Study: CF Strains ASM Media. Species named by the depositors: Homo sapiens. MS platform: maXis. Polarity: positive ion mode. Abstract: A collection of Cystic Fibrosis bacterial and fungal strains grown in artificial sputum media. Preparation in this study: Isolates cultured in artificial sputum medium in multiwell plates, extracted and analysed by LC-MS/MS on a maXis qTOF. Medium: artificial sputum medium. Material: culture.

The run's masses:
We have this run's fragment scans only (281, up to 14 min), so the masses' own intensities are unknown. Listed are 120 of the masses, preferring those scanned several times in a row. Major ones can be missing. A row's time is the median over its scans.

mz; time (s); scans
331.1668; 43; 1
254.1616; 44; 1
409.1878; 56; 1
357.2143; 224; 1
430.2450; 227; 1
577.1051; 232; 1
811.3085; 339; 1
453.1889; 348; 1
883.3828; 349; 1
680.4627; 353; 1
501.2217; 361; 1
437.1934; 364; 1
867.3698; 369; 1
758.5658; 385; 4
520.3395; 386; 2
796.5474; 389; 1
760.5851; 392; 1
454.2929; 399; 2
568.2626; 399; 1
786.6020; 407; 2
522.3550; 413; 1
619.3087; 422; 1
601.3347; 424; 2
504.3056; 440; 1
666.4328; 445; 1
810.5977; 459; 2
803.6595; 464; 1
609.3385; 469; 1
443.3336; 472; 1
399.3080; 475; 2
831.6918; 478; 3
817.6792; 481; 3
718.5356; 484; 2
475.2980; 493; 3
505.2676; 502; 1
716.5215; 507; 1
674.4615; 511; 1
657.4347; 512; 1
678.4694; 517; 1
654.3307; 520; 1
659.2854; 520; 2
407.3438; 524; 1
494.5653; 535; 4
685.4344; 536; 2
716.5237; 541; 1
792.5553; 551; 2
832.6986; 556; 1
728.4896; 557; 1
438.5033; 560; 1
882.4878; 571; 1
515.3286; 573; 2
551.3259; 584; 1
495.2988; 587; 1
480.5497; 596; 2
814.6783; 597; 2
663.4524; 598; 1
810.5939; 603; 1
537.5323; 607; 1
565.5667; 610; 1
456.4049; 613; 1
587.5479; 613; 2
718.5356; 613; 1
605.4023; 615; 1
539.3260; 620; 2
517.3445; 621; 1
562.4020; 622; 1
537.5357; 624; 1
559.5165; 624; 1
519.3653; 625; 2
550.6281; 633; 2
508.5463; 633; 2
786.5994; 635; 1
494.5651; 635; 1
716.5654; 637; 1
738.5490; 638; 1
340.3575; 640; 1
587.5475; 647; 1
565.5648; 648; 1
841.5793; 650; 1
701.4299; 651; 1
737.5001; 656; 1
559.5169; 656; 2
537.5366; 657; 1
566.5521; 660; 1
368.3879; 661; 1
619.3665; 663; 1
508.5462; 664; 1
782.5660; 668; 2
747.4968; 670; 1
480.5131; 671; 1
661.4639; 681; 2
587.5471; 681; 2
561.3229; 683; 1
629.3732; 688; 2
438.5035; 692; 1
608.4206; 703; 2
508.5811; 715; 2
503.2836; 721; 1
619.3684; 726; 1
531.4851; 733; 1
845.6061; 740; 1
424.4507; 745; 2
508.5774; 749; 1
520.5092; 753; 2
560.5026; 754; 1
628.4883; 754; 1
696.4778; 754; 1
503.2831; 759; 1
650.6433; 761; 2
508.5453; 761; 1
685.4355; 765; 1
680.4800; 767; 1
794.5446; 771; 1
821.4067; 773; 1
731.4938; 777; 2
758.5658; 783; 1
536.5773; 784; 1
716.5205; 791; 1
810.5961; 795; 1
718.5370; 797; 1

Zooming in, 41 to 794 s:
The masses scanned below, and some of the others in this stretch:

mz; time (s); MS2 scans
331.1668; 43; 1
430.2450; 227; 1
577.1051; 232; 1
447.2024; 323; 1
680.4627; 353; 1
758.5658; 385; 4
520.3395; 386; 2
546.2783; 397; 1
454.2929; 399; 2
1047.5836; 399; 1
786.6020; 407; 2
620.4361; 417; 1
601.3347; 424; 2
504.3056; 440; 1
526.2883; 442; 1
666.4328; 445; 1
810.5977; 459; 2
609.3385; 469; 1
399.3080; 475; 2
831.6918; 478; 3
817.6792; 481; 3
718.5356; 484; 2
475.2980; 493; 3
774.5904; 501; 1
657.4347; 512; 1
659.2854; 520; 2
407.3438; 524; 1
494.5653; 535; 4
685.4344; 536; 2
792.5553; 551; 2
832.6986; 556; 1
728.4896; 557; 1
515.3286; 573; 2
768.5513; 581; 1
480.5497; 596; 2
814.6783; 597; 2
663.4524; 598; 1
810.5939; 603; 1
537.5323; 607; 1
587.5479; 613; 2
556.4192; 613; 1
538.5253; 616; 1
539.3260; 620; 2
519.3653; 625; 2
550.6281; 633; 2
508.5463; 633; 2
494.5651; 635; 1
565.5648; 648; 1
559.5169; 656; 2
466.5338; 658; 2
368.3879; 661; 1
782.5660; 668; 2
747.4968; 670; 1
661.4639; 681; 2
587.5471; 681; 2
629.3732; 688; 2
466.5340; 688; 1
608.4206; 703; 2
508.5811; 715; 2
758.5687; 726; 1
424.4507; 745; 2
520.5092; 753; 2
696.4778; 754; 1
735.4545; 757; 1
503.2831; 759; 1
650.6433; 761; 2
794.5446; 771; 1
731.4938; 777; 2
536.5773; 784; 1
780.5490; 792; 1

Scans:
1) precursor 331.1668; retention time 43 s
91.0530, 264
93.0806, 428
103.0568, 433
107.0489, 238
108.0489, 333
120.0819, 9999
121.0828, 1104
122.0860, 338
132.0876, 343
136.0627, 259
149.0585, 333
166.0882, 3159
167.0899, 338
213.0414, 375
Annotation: Composition C18H23N2O4+; not identified further. A better scan would help confirm this.

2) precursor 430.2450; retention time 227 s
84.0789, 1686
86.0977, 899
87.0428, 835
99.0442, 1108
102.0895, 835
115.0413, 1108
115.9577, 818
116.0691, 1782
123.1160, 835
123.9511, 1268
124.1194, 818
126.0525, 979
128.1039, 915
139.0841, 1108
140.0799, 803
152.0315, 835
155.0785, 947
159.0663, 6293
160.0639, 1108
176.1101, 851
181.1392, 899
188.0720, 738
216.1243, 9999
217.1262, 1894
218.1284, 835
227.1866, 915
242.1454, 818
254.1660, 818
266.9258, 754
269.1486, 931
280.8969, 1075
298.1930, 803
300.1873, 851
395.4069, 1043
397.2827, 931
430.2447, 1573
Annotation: Small ions: 87.0428 C4H7O2+, 86.0977 C5H12N+. Formula: undetermined. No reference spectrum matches.

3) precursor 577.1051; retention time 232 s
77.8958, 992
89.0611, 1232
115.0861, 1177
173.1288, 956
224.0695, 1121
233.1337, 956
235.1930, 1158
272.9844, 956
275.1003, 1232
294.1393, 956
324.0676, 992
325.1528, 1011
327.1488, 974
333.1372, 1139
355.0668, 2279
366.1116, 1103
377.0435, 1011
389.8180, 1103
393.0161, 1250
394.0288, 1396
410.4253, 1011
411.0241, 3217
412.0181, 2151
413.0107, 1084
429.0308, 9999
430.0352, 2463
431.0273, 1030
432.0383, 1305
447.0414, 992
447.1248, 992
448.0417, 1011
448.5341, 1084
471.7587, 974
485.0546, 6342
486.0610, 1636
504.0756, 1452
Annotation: Small ions: 115.0861 C5H11N2O+, 89.0611 C4H9O2+. Candidate ion formulas, none certain: C15H27N6O14P2+ 0.15. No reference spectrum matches.

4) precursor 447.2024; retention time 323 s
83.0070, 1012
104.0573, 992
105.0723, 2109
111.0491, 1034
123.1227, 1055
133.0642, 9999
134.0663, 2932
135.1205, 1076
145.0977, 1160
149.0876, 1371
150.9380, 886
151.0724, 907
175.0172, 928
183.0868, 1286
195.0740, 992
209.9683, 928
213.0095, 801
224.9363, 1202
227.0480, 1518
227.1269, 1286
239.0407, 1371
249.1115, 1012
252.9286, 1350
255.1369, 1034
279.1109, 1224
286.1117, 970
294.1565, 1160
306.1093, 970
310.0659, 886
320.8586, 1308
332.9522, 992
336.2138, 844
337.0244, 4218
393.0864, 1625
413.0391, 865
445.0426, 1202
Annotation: Ion formula probably C24H31O8+. Much of the strong signal is not assigned to this ion.

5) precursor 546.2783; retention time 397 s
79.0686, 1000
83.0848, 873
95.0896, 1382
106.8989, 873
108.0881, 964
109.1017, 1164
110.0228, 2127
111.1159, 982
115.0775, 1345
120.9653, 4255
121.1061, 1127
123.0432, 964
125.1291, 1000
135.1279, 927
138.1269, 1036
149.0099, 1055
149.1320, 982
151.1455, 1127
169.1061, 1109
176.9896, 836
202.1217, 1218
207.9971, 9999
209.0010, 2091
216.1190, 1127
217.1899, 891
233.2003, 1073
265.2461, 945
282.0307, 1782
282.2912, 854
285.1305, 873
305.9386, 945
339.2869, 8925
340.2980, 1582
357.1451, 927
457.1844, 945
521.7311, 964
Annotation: Small ions: 111.1159 C8H15+, 109.1017 C8H13+, 83.0848 C6H11+. Formula: undetermined. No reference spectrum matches.

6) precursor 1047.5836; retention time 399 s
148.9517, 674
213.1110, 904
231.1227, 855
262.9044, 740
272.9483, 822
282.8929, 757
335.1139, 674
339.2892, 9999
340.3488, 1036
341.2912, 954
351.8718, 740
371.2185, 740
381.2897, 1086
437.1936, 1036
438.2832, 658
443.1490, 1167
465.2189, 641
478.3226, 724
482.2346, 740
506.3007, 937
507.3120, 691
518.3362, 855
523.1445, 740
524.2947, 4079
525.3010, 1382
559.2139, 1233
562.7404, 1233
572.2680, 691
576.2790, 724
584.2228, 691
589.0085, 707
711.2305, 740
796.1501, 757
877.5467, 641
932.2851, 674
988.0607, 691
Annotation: Tentatively the lipid LPS 18:1 (C24H46NO9P, [2M+H]+). Another ion of the same compound would help confirm this.

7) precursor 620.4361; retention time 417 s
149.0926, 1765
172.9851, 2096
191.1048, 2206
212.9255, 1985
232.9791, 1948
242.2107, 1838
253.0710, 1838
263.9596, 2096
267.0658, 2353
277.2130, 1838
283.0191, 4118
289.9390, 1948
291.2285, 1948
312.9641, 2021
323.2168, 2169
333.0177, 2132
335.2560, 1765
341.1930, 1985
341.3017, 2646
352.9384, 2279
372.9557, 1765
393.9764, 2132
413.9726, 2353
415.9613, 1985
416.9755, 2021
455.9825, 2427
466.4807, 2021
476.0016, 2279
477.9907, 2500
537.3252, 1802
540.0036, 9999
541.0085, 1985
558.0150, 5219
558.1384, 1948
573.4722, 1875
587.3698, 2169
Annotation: Ion formula probably C32H62NO10+. This spectrum alone may not be enough to confirm it. Much of the strong signal is not assigned to this ion.

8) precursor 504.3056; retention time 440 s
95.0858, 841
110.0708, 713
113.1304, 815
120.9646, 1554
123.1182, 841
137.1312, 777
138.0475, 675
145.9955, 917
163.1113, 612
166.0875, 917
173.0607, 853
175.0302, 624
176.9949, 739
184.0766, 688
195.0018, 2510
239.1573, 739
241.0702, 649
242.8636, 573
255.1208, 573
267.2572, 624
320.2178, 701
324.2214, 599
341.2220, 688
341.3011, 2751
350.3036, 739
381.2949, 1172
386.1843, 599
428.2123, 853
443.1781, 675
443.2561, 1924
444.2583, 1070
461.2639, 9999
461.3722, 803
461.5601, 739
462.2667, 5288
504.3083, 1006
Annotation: Probably LPE 18:0, C23H48NO7P, as [M+Na]+.

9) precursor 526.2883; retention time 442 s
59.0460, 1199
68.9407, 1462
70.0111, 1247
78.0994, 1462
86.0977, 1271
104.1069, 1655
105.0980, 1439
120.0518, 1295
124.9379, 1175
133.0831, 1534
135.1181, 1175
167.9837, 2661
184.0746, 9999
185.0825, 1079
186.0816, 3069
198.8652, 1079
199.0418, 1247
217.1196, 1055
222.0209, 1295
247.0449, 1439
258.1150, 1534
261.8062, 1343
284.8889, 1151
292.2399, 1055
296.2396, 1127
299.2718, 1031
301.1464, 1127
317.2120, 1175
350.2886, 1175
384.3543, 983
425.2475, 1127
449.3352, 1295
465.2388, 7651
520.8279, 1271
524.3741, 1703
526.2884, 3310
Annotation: Elutes with scan 8, and together they fit one molecule, C23H48NO7P, as [M+Na]+ there and [M+2Na-H]+ here. Going by this scan only: Small ions: 135.1181 C10H15+, 104.1069 C5H14NO+, 86.0977 C5H12N+. Possible markers: 104.1069 (choline). Formula: undetermined. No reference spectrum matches.

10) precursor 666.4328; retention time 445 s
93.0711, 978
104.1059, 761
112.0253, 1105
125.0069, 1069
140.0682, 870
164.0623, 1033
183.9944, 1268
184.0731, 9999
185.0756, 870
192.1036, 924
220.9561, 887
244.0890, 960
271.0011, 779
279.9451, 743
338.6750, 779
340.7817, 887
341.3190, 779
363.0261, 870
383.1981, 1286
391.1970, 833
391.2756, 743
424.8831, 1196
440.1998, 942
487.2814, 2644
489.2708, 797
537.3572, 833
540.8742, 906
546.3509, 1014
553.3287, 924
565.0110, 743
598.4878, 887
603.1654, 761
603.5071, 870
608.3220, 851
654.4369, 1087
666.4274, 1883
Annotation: C33H65NO10P+; most likely C33H64NO10P as [M+H]+. No structure assigned. A better scan would help confirm this.

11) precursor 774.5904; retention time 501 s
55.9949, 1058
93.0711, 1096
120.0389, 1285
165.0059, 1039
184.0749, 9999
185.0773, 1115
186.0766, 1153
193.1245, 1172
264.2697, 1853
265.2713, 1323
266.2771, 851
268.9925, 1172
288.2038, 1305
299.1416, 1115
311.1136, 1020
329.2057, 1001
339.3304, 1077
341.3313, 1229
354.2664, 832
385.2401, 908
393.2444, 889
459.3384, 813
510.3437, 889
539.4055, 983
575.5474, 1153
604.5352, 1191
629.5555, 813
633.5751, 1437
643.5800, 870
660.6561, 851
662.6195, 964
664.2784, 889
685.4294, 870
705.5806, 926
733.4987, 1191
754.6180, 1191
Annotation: Mass differences fit C2H8NO4P to 633.5751. Small ions: 93.0711 C7H9+. Formula: undetermined. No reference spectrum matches.

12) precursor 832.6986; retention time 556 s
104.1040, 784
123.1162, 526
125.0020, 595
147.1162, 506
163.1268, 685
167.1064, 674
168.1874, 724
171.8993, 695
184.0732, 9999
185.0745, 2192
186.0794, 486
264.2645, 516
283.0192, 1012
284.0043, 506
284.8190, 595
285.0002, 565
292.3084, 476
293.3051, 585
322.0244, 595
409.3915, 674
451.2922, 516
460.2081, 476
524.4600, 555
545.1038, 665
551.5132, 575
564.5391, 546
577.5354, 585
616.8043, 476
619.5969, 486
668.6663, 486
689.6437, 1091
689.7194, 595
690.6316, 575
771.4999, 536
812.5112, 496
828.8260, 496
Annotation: Ion formula probably C47H96N2O7P+. The selected precursor is its M+1 isotope peak.

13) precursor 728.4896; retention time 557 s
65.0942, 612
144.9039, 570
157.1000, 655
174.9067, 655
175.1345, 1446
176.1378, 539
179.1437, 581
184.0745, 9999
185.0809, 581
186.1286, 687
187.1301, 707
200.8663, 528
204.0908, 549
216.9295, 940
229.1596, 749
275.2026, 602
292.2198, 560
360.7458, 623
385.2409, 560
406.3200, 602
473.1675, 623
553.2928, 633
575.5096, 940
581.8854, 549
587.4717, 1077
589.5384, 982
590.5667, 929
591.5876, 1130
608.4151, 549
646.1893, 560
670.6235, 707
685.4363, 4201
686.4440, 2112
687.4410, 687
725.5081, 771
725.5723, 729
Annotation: Mass differences fit C3H6 to 686.4440, C2H8NO4P to 587.4717. Formula: undetermined. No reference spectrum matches.

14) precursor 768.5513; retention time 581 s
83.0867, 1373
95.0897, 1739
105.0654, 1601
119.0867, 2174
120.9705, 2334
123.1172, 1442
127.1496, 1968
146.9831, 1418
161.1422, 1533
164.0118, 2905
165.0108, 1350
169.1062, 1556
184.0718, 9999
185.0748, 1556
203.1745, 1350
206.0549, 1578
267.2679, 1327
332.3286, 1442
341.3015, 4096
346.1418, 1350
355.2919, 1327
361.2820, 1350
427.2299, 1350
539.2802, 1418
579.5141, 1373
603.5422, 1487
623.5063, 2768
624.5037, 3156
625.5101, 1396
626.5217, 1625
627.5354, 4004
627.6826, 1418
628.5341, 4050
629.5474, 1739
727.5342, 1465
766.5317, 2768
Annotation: Mass differences fit C2H8NO4P to 627.5354. Ion formula probably C43H79NO8P+. Class: Glycerophospholipids.

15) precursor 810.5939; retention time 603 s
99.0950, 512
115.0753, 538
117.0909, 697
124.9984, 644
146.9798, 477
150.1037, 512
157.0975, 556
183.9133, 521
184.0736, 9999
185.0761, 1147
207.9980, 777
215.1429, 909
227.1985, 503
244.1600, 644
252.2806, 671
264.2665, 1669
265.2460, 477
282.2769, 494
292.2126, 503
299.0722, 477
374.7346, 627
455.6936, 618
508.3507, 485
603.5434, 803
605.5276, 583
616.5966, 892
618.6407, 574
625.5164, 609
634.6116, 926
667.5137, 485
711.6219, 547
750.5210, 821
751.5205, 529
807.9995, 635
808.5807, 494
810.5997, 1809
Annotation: Tentatively the lipid PC 38:4 (C46H84NO8P, [M+H]+). A better scan would help confirm this.

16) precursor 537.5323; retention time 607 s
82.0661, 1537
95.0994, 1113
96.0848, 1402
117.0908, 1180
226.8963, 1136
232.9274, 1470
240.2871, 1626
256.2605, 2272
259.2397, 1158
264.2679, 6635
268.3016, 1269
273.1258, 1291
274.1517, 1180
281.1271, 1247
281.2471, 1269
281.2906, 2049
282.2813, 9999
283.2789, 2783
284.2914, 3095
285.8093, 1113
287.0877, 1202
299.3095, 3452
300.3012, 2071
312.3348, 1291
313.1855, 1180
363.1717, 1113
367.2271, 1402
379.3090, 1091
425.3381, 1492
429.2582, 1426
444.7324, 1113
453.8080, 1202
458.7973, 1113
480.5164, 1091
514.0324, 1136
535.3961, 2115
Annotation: Ion formula probably C34H69N2O2+. A better scan would help confirm this.

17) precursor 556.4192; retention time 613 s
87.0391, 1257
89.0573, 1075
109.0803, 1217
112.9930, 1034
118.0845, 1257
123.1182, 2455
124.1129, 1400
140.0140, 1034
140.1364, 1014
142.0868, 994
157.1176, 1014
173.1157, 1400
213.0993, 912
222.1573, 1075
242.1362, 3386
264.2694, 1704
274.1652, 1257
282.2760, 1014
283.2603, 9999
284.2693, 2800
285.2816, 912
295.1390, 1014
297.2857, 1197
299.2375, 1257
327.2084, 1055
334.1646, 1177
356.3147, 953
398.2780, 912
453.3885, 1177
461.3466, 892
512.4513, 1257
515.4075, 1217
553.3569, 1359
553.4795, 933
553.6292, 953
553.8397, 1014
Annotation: Small ions: 124.1129 C8H14N+, 123.1182 C9H15+. Formula: undetermined. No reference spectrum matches.

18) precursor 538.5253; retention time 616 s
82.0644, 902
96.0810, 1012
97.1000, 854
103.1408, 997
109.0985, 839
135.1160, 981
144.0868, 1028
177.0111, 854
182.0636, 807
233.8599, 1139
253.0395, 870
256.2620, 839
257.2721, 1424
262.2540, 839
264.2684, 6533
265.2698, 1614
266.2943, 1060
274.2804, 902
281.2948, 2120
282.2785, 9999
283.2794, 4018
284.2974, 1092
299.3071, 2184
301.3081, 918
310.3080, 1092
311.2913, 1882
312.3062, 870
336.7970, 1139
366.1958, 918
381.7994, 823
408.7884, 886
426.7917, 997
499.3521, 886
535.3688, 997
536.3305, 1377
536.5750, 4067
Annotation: Small ions: 97.1000 C7H13+, 96.0810 C6H10N+. Formula: undetermined. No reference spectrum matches.

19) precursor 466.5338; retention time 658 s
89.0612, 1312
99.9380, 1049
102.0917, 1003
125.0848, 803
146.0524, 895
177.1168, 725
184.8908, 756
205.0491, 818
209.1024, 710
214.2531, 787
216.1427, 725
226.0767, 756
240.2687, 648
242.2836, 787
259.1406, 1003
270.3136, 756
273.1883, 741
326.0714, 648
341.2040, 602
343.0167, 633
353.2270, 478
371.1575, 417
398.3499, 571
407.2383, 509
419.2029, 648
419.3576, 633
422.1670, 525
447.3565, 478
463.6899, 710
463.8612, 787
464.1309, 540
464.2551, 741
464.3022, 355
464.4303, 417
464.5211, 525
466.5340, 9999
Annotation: Fragment formulas: 270.3136 C18H40N+, 242.2836 C16H36N+, 240.2687 C16H34N+, 214.2531 C14H32N+. Ion formula probably C32H68N+.

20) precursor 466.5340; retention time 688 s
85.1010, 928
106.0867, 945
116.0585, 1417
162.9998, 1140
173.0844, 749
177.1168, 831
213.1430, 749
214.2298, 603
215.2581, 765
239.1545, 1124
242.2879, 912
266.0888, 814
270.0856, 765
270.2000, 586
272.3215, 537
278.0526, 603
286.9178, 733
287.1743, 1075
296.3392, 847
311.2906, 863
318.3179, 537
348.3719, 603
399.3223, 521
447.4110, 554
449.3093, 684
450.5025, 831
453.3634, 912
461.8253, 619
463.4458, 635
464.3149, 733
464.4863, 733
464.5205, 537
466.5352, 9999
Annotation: Ion formula probably C32H68N+.

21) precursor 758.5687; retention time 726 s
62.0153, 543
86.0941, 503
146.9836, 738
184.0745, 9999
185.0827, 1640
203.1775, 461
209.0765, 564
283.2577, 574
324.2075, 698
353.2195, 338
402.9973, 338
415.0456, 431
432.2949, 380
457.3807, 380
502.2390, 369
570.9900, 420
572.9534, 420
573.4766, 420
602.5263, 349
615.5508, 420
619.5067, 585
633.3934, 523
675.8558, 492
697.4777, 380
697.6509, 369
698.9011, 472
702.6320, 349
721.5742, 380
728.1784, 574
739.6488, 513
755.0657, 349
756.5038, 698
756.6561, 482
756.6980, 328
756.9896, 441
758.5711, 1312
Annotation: C42H81NO8P+; most likely C42H80NO8P as [M+H]+. No structure assigned. Class: Glycerophospholipids.

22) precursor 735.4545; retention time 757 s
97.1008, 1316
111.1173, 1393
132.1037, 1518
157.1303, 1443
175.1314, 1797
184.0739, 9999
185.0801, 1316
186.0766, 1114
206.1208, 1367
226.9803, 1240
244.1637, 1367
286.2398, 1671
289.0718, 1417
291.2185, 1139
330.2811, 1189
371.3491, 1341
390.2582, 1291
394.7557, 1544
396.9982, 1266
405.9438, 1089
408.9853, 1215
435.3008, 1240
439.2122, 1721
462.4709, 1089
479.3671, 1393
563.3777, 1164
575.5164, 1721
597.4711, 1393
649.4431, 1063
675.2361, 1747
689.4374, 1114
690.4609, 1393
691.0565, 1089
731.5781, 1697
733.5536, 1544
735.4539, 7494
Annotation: Small ions: 111.1173 C8H15+, 97.1008 C7H13+. Formula: undetermined. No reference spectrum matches.

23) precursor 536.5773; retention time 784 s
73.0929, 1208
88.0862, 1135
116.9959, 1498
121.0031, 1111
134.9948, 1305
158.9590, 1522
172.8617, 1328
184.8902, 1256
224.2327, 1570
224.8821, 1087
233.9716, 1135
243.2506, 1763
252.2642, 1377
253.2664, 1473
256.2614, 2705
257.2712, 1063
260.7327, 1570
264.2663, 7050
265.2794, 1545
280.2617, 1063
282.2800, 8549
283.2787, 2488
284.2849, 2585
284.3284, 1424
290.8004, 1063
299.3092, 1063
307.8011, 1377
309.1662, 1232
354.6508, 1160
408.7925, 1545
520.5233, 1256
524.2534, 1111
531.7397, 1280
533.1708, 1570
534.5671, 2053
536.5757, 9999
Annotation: Ion formula probably C36H74NO+. Much of the strong signal is not assigned to this ion.

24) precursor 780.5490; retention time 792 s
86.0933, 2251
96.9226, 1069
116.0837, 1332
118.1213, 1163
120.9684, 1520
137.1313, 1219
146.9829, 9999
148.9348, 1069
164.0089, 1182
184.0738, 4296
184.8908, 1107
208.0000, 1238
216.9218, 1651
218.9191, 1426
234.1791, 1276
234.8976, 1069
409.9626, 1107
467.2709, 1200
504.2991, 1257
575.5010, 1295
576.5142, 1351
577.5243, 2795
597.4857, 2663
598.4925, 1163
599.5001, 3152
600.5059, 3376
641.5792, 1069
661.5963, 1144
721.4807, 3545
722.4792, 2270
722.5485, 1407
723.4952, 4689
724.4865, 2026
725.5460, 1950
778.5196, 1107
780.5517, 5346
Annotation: Mass differences fit C4H8 to 724.4865. Probably PC 34:2, C42H80NO8P, as [M+Na]+.

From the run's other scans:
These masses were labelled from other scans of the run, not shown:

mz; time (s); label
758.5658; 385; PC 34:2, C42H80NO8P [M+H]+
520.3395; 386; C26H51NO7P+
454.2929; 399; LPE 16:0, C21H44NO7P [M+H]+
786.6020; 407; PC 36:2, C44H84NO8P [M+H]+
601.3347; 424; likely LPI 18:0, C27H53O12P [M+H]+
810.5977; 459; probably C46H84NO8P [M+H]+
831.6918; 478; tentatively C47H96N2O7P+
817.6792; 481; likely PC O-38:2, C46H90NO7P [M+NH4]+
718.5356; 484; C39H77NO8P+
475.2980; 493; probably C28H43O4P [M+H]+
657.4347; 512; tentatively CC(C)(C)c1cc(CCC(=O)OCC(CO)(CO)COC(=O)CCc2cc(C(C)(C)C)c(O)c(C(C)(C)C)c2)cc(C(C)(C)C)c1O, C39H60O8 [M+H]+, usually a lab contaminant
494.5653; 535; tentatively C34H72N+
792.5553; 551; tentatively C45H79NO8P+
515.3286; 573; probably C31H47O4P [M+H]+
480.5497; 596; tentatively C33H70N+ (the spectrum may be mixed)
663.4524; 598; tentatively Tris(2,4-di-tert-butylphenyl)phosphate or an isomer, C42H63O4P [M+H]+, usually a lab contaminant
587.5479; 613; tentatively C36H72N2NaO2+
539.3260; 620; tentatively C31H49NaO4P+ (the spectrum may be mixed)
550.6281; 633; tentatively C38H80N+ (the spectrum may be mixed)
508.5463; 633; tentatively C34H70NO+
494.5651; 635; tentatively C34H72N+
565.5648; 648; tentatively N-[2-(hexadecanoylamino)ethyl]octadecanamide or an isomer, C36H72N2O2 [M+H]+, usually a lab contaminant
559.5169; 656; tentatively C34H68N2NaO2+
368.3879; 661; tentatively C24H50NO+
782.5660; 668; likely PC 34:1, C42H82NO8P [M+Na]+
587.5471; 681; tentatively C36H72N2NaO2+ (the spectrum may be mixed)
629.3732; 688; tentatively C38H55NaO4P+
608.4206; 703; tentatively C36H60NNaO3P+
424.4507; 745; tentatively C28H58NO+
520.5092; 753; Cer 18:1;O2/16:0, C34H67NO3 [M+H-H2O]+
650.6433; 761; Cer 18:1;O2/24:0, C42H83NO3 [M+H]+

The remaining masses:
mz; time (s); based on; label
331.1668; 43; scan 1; probably C18H23N2O4+
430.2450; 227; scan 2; not assigned
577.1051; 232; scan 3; not assigned
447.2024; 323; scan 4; tentatively C24H31O8+ (the spectrum may be mixed)
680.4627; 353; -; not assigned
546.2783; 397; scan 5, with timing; probably [M+Na]+ of the molecule that gives 1047.5836 (tentatively LPS 18:1)
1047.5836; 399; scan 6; tentatively LPS 18:1, C24H46NO9P [2M+H]+
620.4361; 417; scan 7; tentatively C32H62NO10+ (the spectrum may be mixed)
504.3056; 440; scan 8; likely LPE 18:0, C23H48NO7P [M+Na]+
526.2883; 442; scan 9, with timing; probably [M+2Na-H]+ of the molecule that gives 504.3056 (likely LPE 18:0)
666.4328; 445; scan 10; probably C33H64NO10P [M+H]+
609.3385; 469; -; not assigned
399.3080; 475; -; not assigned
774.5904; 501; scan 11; not assigned
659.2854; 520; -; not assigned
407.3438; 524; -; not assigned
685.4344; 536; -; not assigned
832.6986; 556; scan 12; perhaps an isotope peak of C47H96N2O7P+
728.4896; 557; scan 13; not assigned
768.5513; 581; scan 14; tentatively C43H79NO8P+
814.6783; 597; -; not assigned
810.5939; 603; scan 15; tentatively PC 38:4, C46H84NO8P [M+H]+
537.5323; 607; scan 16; tentatively C34H69N2O2+
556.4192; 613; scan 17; not assigned
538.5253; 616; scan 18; not assigned
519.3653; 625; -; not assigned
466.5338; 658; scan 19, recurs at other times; tentatively C32H68N+ (perhaps background, or a peak's tail)
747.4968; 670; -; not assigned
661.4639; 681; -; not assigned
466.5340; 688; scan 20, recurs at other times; tentatively C32H68N+ (perhaps background, or a peak's tail)
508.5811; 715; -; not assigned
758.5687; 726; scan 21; probably C42H80NO8P [M+H]+
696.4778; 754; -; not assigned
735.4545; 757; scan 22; not assigned
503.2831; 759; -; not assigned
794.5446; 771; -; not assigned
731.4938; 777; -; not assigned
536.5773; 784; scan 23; tentatively C36H74NO+ (the spectrum may be mixed)
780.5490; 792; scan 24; likely PC 34:2, C42H80NO8P [M+Na]+

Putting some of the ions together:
- At 399 s, 2 masses probably come from one molecule, tentatively LPS 18:1 (C24H46NO9P): 1047.5836 [2M+H]+ and 546.2783 [M+Na]+.
- At 440 s, 2 masses probably come from one molecule, likely LPE 18:0 (C23H48NO7P): 504.3056 [M+Na]+ and 526.2883 [M+2Na-H]+.